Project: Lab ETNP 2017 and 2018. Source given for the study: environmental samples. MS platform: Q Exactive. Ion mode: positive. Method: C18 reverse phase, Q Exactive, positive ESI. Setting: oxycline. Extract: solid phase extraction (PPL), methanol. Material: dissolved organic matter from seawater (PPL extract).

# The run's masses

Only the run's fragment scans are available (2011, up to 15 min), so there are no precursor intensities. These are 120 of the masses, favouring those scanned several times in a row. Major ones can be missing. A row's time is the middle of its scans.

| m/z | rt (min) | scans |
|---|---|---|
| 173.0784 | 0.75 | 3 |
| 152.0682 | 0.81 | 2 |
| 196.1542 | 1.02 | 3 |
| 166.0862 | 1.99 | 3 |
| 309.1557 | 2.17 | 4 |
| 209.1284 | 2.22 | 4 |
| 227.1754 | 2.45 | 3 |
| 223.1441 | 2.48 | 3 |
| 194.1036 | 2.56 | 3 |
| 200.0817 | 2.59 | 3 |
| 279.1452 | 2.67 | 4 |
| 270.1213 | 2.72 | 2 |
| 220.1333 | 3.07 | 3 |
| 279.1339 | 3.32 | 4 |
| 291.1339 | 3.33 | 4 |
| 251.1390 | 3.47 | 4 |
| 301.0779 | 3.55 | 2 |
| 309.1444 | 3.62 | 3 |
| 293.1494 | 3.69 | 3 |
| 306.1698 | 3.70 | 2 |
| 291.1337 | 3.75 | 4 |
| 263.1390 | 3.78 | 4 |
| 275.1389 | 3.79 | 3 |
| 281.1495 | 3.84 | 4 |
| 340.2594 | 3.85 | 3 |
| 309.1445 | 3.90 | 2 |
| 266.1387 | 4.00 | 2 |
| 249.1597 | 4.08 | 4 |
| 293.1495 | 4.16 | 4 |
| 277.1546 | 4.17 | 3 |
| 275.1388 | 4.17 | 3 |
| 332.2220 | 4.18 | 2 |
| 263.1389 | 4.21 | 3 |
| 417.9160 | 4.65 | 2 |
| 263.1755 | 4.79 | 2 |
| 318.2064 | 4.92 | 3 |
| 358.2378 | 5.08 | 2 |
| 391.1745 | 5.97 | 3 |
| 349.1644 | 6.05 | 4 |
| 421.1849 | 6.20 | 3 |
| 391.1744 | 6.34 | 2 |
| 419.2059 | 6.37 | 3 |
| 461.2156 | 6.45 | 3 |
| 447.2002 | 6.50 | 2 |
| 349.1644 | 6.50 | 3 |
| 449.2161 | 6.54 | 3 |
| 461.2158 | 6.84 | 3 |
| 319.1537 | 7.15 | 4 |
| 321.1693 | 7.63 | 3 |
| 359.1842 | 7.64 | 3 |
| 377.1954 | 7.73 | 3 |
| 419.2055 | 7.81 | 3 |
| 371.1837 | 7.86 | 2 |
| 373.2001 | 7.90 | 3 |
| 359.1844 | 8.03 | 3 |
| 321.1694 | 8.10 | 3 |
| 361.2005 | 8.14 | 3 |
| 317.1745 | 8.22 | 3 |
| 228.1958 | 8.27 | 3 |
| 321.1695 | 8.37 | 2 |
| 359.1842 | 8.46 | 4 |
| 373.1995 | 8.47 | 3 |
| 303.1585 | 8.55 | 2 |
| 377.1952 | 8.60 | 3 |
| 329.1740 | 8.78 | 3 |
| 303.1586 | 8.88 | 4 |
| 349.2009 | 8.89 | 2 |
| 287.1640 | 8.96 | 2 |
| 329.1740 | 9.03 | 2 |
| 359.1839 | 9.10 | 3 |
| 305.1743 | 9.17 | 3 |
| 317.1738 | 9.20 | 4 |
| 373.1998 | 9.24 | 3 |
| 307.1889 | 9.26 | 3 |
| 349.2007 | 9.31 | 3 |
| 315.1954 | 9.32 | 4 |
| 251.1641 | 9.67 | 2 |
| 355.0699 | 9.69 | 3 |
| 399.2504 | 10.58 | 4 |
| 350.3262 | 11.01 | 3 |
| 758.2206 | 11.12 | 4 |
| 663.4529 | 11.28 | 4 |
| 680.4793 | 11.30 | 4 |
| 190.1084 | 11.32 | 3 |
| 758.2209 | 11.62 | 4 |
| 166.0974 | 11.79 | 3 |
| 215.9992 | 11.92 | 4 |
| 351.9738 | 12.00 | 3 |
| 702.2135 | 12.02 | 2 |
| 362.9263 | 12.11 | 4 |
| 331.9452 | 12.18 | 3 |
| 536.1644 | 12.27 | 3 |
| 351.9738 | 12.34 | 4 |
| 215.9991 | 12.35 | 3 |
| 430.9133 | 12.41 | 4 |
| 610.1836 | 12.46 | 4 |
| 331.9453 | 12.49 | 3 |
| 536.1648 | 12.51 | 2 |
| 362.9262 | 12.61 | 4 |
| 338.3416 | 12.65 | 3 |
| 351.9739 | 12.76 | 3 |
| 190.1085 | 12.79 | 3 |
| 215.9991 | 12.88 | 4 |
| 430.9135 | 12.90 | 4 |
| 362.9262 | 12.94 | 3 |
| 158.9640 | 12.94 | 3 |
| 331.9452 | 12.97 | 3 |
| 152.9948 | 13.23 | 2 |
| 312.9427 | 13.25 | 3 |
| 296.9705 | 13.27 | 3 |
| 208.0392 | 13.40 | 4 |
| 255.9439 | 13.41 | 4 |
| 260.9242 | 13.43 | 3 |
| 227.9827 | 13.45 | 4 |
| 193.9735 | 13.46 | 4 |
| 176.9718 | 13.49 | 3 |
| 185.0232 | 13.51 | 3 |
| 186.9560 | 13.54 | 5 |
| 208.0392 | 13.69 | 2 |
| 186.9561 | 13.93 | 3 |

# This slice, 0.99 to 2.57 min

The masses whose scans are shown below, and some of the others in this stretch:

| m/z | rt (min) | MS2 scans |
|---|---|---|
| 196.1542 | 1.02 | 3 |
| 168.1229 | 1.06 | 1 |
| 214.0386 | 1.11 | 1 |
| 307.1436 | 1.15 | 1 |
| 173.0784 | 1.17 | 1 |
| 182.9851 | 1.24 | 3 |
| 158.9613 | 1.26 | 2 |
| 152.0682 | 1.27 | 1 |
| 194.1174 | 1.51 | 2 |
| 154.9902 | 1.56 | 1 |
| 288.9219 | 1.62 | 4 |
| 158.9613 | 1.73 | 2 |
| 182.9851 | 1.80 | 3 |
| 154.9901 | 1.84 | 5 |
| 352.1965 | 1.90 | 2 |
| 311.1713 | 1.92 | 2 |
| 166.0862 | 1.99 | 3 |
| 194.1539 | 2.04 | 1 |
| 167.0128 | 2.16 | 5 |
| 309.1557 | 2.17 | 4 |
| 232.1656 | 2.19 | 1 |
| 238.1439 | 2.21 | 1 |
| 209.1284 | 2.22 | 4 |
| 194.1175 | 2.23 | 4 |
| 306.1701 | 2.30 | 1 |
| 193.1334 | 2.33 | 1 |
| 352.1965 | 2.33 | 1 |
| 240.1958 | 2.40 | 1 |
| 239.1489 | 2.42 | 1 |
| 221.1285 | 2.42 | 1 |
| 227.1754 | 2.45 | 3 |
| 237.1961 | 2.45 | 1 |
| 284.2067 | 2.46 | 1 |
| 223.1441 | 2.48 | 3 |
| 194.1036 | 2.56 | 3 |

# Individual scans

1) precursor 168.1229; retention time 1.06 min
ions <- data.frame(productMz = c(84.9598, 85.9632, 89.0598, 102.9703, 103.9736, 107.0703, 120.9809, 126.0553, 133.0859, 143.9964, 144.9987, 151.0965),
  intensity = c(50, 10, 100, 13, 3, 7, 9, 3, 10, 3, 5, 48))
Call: Likely Triethylene glycol, OCCOCCOCCO (C6H14O4, [M+NH4]+). Estimated probability 0.82. Class: Organooxygen compounds.
Assigned peaks:
- m/z 151.0965 C6H15O4+ (NH3 lost)
- m/z 133.0859 C6H13O3+ (H2O + NH3 lost)
- m/z 107.0703 C4H11O3+ (*OCCOCCO)
- m/z 89.0598 C4H9O2+ (*CCOCCO)
Structure candidates for C6H14O4 [M+NH4]+, most likely first:
- Triethylene glycol, OCCOCCOCCO: 82%
- none of these: 18%

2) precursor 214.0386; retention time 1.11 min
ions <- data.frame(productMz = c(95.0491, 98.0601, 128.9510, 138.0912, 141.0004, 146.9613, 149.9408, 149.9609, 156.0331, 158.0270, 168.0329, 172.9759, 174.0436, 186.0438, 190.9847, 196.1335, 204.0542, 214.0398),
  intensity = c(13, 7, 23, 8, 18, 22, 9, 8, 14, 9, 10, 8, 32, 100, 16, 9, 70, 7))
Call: Probably not a sample metabolite as such: calcium adduct ion, CaC8H11N2ONa+. Estimated probability 0.61.

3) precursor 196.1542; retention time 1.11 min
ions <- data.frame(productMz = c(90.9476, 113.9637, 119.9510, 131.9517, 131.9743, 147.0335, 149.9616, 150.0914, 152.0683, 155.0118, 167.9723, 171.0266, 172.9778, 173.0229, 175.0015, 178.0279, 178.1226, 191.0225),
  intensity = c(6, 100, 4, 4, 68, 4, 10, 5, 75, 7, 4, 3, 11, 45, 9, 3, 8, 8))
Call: Likely inorganic or metal-containing ion. This scan alone may not settle the call. Estimated probability 0.78.

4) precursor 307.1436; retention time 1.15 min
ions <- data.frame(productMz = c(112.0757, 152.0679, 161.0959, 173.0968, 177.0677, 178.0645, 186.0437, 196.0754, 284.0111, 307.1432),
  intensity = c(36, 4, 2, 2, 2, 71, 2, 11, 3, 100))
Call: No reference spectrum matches. Candidate ion formulas, none certain: C19H19N2O2+, score 0.87. If right, neutral C19H18N2O2, [M+H]+. Under C19H19N2O2+: assigned ions: 196.0754 C13H10NO+, 178.0645 C13H8N+, 112.0757 C6H10NO+.

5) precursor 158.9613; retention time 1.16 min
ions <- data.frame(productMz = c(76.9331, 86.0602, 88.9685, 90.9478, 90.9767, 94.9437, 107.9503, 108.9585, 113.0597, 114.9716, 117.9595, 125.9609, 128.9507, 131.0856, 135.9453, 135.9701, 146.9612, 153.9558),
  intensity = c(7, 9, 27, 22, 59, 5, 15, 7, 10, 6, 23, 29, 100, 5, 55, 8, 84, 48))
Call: Likely salt cluster ion. Estimated probability 0.80.

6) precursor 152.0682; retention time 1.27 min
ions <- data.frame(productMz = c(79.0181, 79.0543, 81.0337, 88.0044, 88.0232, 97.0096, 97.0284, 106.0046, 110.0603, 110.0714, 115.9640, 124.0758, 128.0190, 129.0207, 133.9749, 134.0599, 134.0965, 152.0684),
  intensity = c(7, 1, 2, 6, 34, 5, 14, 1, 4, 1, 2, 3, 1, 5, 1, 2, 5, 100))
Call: Ion formula C6H11NNaO2+; adduct and structure open. This ion alone may not settle the call.

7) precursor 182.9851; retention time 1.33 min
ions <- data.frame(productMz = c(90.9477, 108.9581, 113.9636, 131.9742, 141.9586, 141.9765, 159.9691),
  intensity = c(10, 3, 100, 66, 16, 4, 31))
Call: Likely inorganic or metal-containing ion. Estimated probability 0.80.

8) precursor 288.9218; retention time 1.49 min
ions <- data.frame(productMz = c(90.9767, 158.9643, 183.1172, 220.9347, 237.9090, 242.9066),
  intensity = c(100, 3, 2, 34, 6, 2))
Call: Likely inorganic or metal-containing ion. Estimated probability 0.80.

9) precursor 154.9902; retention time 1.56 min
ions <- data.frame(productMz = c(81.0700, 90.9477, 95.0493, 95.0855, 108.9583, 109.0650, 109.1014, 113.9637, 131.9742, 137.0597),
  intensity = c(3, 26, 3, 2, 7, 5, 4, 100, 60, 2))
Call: Probably not a sample metabolite as such: iron adduct ion, FeC4H7N2O+. Estimated probability 0.92.

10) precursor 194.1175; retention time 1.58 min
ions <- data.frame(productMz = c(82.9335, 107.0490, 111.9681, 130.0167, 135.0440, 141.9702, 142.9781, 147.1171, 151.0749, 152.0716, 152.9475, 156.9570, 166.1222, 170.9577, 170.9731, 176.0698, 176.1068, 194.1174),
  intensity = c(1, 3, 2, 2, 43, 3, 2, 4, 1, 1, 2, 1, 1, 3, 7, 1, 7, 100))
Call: Ion C11H16NO2+, likely [M+H]+ of C11H15NO2; structure open. Estimated probability 0.84.
Assigned peaks:
- m/z 194.1174 C11H16NO2+ (precursor)
- m/z 176.1068 C11H14NO+ (H2O lost)
- m/z 135.0440 C8H7O2+ (C3H9N lost)
- m/z 107.0490 C7H7O+ (C4H9NO lost)
Structure candidates for C11H15NO2 [M+H]+, most likely first:
- 2-phenyl-2-(propylamino)acetic acid, CCCNC(C(=O)O)c1ccccc1: 14%
- 2-phenyl-2-(trimethylazaniumyl)acetate, C[N+](C)(C)C(C(=O)[O-])c1ccccc1: 7%
- none of these: 79%

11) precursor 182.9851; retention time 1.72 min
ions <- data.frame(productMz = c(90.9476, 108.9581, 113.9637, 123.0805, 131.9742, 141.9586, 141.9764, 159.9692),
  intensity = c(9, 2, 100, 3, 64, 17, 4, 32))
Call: Likely inorganic or metal-containing ion. Estimated probability 0.80.

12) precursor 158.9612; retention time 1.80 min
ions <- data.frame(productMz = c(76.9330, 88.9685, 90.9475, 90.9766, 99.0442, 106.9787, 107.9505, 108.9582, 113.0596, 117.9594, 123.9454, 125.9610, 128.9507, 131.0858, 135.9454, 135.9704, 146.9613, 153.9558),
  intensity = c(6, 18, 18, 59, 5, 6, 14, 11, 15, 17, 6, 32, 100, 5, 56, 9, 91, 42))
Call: Likely inorganic or metal-containing ion. Estimated probability 0.80.

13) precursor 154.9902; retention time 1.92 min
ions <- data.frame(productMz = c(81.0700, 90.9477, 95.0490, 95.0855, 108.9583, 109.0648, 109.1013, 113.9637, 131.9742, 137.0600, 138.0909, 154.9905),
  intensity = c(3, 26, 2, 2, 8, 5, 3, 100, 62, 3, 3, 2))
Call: Probably not a sample metabolite as such: iron adduct ion, FeC4H7N2O+. Estimated probability 0.92.

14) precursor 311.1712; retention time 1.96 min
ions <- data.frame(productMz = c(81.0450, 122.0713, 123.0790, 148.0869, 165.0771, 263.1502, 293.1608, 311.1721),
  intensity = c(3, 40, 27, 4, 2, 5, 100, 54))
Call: Best formula C14H22N4O4 as [M+H]+; not identified further.
Assigned peaks:
- m/z 311.1721 C14H23N4O4+ (precursor)
- m/z 293.1608 C14H21N4O3+ (H2O lost)
- m/z 263.1502 C13H19N4O2+ (CH4O2 lost)
- m/z 123.0790 C6H9N3+•
- m/z 122.0713 C6H8N3+ (C8H15NO4 lost)

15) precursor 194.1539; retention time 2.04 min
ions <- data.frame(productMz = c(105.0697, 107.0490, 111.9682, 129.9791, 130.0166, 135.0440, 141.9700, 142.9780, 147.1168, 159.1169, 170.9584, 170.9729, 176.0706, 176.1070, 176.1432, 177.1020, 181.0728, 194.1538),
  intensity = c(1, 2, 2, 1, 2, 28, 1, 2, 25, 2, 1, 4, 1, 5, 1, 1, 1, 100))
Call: Best ion formula, uncertain: C12H20NO+.

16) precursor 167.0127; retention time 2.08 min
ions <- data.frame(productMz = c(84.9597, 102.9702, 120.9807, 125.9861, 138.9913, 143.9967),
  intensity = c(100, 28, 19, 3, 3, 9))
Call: Likely inorganic or metal-containing ion. Estimated probability 0.80.

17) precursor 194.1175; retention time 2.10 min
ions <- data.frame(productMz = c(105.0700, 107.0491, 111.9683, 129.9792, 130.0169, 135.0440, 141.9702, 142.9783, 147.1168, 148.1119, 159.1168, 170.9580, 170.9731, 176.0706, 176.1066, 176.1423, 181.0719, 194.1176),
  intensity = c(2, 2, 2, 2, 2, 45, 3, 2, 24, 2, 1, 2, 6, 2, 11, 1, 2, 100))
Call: Ion C11H16NO2+, likely [M+H]+ of C11H15NO2; structure open. Estimated probability 0.84.
Assigned peaks:
- m/z 194.1176 C11H16NO2+ (precursor)
- m/z 176.1066 C11H14NO+ (H2O lost)
- m/z 135.0440 C8H7O2+ (C3H9N lost)
- m/z 107.0491 C7H7O+ (C4H9NO lost)
- m/z 105.0700 C8H9+ (C3H7NO2 lost)
Structure candidates for C11H15NO2 [M+H]+, most likely first:
- 2-phenyl-2-(propylamino)acetic acid, CCCNC(C(=O)O)c1ccccc1: 13%
- 2-phenyl-2-(trimethylazaniumyl)acetate, C[N+](C)(C)C(C(=O)[O-])c1ccccc1: 7%
- none of these: 80%

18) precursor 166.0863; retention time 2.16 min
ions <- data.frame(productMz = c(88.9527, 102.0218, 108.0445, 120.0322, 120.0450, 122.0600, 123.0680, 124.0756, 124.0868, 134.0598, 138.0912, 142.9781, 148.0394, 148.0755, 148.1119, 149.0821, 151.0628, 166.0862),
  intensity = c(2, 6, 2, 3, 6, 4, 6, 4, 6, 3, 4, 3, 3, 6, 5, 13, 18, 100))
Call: Ion C9H12NO2+, likely [M+H]+ of C9H11NO2; structure open. Estimated probability 0.80.
Assigned peaks:
- m/z 166.0862 C9H12NO2+ (precursor)
- m/z 151.0628 C8H9NO2+•
- m/z 148.0755 C9H10NO+ (H2O lost)
- m/z 138.0912 C8H12NO+ (CO lost)
- m/z 134.0598 C8H8NO+ (CH4O lost)
- m/z 124.0756 C7H10NO+ (C2H2O lost)
- m/z 123.0680 C7H9NO+•
- m/z 122.0600 C7H8NO+ (C2H4O lost)
- m/z 120.0450 C7H6NO+ (C2H6O lost)
- m/z 108.0445 C6H6NO+ (C3H6O lost)

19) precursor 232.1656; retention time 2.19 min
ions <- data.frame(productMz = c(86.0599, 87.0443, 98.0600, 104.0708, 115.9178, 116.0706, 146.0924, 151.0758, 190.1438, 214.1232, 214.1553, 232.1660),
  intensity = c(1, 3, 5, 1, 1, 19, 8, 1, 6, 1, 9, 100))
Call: Ion formula C10H22N3O3+; adduct and structure open. Estimated probability 0.96.
Assigned peaks:
- m/z 232.1660 C10H22N3O3+ (precursor)
- m/z 214.1553 C10H20N3O2+ (H2O lost)
- m/z 190.1438 C9H20NO3+ (CH2N2 lost)
- m/z 146.0924 C5H12N3O2+ (C5H10O lost)
- m/z 116.0706 C5H10NO2+ (C5H12N2O lost)
- m/z 98.0600 C5H8NO+ (C5H14N2O2 lost)
- m/z 87.0443 C4H7O2+ (C6H15N3O lost)
- m/z 86.0599 C4H8NO+ (C6H14N2O2 lost)
Structure candidates for C10H21N3O3 [M+H]+, most likely first:
- NC(N)=NCCCC(=O)OCCCCCO (in silico): 10%
- none of these: 90%

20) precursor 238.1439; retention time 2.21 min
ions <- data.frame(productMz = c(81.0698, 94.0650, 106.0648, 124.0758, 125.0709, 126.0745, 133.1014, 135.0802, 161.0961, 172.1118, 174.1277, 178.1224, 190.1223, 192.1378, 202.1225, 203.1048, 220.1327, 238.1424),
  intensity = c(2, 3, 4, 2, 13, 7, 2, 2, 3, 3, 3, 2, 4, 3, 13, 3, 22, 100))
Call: Ion C13H20NO3+, likely [M+H]+ of C13H19NO3; structure open. Estimated probability 0.71.
Assigned peaks:
- m/z 238.1424 C13H20NO3+ (precursor)
- m/z 220.1327 C13H18NO2+ (H2O lost)
- m/z 202.1225 C13H16NO+ (2 H2O lost)
- m/z 192.1378 C12H18NO+ (CH2O2 lost)
- m/z 190.1223 C12H16NO+ (CH4O2 lost)
- m/z 178.1224 C11H16NO+ (C2H4O2 lost)
- m/z 174.1277 C12H16N+ (CH2O2 + H2O lost)
- m/z 172.1118 C12H14N+
- m/z 161.0961 C11H13O+ (C2H7NO2 lost)
- m/z 135.0802 C9H11O+ (C4H9NO2 lost)
- m/z 133.1014 C10H13+ (C3H7NO3 lost)
- m/z 124.0758 C7H10NO+ (C6H10O2 lost)
- m/z 106.0648 C7H8N+ (C6H12O3 lost)
- m/z 94.0650 C6H8N+ (C7H12O3 lost)
- m/z 81.0698 C6H9+ (C7H11NO3 lost)
Structure candidates for C13H19NO3 [M+H]+, most likely first:
- [C-]#[N+]CCC1CCC2OC3CC2(CCC3O)O1: 15%
- Angustimaline, CC(=O)C1=COCC2C1CC1C(O)CC2N1C: 4%
- none of these: 81%

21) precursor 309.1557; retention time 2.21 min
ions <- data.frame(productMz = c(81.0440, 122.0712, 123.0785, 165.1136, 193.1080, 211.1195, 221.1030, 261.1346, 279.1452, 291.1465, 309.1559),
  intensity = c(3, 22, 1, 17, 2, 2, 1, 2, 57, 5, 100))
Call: Best ion formula, uncertain: C14H21N4O4+. Estimated probability 0.85.
Assigned peaks:
- m/z 309.1559 C14H21N4O4+ (precursor)
- m/z 279.1452 C13H19N4O3+ (CH2O lost)
- m/z 165.1136 C8H13N4+ (C6H8O4 lost)
- m/z 122.0712 C6H8N3+ (C8H13NO4 lost)
- m/z 81.0440 C4H5N2+

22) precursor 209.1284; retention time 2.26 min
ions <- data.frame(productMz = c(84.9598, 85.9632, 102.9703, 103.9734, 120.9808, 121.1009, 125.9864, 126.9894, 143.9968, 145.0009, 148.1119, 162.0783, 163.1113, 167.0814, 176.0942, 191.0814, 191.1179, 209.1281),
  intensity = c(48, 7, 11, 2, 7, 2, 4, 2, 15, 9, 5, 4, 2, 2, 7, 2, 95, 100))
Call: Best ion formula, uncertain: C11H17N2O2+. Estimated probability 0.84.
Assigned peaks:
- m/z 209.1281 C11H17N2O2+ (precursor)
- m/z 191.1179 C11H15N2O+ (H2O lost)
- m/z 148.1119 C10H14N+ (CH3NO2 lost)

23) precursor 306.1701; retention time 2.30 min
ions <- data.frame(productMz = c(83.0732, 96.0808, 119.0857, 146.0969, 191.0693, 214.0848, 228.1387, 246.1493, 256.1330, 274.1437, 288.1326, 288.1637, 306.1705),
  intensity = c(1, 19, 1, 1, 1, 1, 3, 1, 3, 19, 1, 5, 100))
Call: Ion C17H24NO4+, likely [M+H]+ of C17H23NO4; structure open. Estimated probability 0.80.
Assigned peaks:
- m/z 306.1705 C17H24NO4+ (precursor)
- m/z 274.1437 C16H20NO3+ (CH4O lost)
- m/z 256.1330 C16H18NO2+
- m/z 246.1493 C15H20NO2+ (C2H4O2 lost)
- m/z 228.1387 C15H18NO+ (C2H6O3 lost)
- m/z 191.0693 C11H11O3+ (C6H13NO lost)
- m/z 146.0969 C10H12N+ (C7H12O4 lost)
- m/z 119.0857 C9H11+ (C8H13NO4 lost)
- m/z 96.0808 C6H10N+
Structure candidates for C17H23NO4 [M+H]+, most likely first:
- COC1CC=C2CCN3CCCC4(O)COC(=O)C=C4C23C1: 19%
- none of these: 81%

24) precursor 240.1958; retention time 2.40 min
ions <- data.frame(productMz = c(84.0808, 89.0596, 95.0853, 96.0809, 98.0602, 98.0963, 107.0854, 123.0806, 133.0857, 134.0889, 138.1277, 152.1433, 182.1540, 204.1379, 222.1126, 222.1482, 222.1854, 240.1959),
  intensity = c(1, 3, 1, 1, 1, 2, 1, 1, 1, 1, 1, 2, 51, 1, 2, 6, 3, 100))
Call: Ion C14H26NO2+, likely [M+H]+ of C14H25NO2; structure open. Estimated probability 0.76.
Assigned peaks:
- m/z 240.1959 C14H26NO2+ (precursor)
- m/z 222.1854 C14H24NO+ (H2O lost)
- m/z 182.1540 C11H20NO+ (C3H6O lost)

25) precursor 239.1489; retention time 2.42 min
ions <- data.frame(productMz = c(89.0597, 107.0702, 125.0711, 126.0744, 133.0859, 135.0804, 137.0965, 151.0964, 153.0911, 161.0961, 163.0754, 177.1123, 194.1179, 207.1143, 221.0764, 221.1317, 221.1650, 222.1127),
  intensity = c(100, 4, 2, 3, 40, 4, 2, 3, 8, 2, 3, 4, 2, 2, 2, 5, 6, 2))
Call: [M+H]+ of C10H22O6; best candidate, uncertain: pentaethylene glycol, OCCOCCOCCOCCOCCO. Estimated probability 0.54. Class: Organooxygen compounds.
Assigned peaks:
- m/z 153.0911 C9H13O2+
- m/z 135.0804 C9H11O+
- m/z 133.0859 C6H13O3+ (C4H10O3 lost)
- m/z 89.0597 C4H9O2+ (C6H14O4 lost)
Structure candidates for C10H22O6 [M+H]+, most likely first:
- pentaethylene glycol, OCCOCCOCCOCCOCCO: 54%
- none of these: 46%

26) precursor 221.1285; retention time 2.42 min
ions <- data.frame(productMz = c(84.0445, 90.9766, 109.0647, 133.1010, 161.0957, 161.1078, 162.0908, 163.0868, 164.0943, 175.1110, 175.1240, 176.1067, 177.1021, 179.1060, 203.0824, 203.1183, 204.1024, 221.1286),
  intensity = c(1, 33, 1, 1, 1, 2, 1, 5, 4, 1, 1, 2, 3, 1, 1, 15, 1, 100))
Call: Best ion formula, uncertain: C12H17N2O2+.

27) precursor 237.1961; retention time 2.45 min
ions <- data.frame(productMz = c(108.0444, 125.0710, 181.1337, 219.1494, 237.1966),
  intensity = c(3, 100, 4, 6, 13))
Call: Ion C14H25N2O+, likely [M+H]+ of C14H24N2O; structure open. Estimated probability 0.98.
Assigned peaks:
- m/z 237.1966 C14H25N2O+ (precursor)
- m/z 125.0710 C6H9N2O+ (C8H16 lost)

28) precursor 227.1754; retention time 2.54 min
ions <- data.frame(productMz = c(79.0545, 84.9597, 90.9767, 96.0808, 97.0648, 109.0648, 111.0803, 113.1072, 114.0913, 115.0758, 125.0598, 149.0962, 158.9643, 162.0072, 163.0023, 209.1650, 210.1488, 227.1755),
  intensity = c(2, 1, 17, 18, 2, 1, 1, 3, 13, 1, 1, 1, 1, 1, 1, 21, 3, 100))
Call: Best ion formula, uncertain: C12H23N2O2+. Estimated probability 0.62.
Assigned peaks:
- m/z 227.1755 C12H23N2O2+ (precursor)
- m/z 210.1488 C12H20NO2+ (NH3 lost)
- m/z 209.1650 C12H21N2O+ (H2O lost)
- m/z 115.0758 C6H11O2+ (C6H12N2 lost)
- m/z 114.0913 C6H12NO+ (C6H11NO lost)
- m/z 113.1072 C6H13N2+ (C6H10O2 lost)
- m/z 111.0803 C7H11O+ (C5H12N2O lost)
- m/z 109.0648 C7H9O+ (C5H14N2O lost)
- m/z 97.0648 C6H9O+ (C6H14N2O lost)
- m/z 96.0808 C6H10N+ (C6H13NO2 lost)
- m/z 79.0545 C6H7+ (C6H16N2O2 lost)

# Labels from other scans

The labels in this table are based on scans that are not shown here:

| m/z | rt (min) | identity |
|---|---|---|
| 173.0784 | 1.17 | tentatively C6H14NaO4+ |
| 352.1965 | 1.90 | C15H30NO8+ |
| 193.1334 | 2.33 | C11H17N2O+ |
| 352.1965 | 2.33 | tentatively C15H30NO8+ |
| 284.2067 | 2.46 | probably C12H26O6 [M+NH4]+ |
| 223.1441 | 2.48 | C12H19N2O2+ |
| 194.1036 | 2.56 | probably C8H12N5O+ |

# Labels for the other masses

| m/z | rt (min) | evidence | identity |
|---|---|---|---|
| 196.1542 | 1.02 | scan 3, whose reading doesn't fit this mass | not assigned |
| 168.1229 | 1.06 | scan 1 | likely Triethylene glycol, C6H14O4 [M+NH4]+, usually a lab contaminant |
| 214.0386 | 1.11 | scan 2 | probably a calcium adduct ion |
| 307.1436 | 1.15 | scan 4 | not assigned |
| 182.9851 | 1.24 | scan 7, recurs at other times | probably an inorganic or metal-containing ion (perhaps background, or a peak's tail) |
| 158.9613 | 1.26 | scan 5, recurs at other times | probably a salt cluster ion (perhaps background, or a peak's tail) |
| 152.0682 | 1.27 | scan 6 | probably C6H11NNaO2+ |
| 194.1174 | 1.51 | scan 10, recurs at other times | probably C11H15NO2 [M+H]+ (perhaps background, or a peak's tail) |
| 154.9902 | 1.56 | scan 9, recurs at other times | probably an iron adduct ion (perhaps background, or a peak's tail) |
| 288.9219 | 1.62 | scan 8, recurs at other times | probably an inorganic or metal-containing ion (perhaps background, or a peak's tail) |
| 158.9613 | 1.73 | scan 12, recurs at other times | probably an inorganic or metal-containing ion (perhaps background, or a peak's tail) |
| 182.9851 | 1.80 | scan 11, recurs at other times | probably an inorganic or metal-containing ion (perhaps background, or a peak's tail) |
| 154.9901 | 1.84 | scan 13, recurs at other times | probably an iron adduct ion (perhaps background, or a peak's tail) |
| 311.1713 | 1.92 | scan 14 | probably C14H22N4O4 [M+H]+ |
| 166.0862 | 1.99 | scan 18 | probably C9H11NO2 [M+H]+ |
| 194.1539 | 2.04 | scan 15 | tentatively C12H20NO+ |
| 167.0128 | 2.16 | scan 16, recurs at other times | probably an inorganic or metal-containing ion (perhaps background, or a peak's tail) |
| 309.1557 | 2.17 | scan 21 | tentatively C14H21N4O4+ |
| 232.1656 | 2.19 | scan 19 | C10H22N3O3+ |
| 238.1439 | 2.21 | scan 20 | probably C13H19NO3 [M+H]+ |
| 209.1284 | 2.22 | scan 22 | tentatively C11H17N2O2+ |
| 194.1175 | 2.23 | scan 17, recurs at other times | probably C11H15NO2 [M+H]+ (perhaps background, or a peak's tail) |
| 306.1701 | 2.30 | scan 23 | probably C17H23NO4 [M+H]+ |
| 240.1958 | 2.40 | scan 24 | probably C14H25NO2 [M+H]+ |
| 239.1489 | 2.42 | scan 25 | tentatively pentaethylene glycol, C10H22O6 [M+H]+, usually a lab contaminant |
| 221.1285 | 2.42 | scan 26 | tentatively C12H17N2O2+ |
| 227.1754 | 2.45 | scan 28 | tentatively C12H23N2O2+ |
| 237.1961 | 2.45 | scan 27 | probably C14H24N2O [M+H]+ |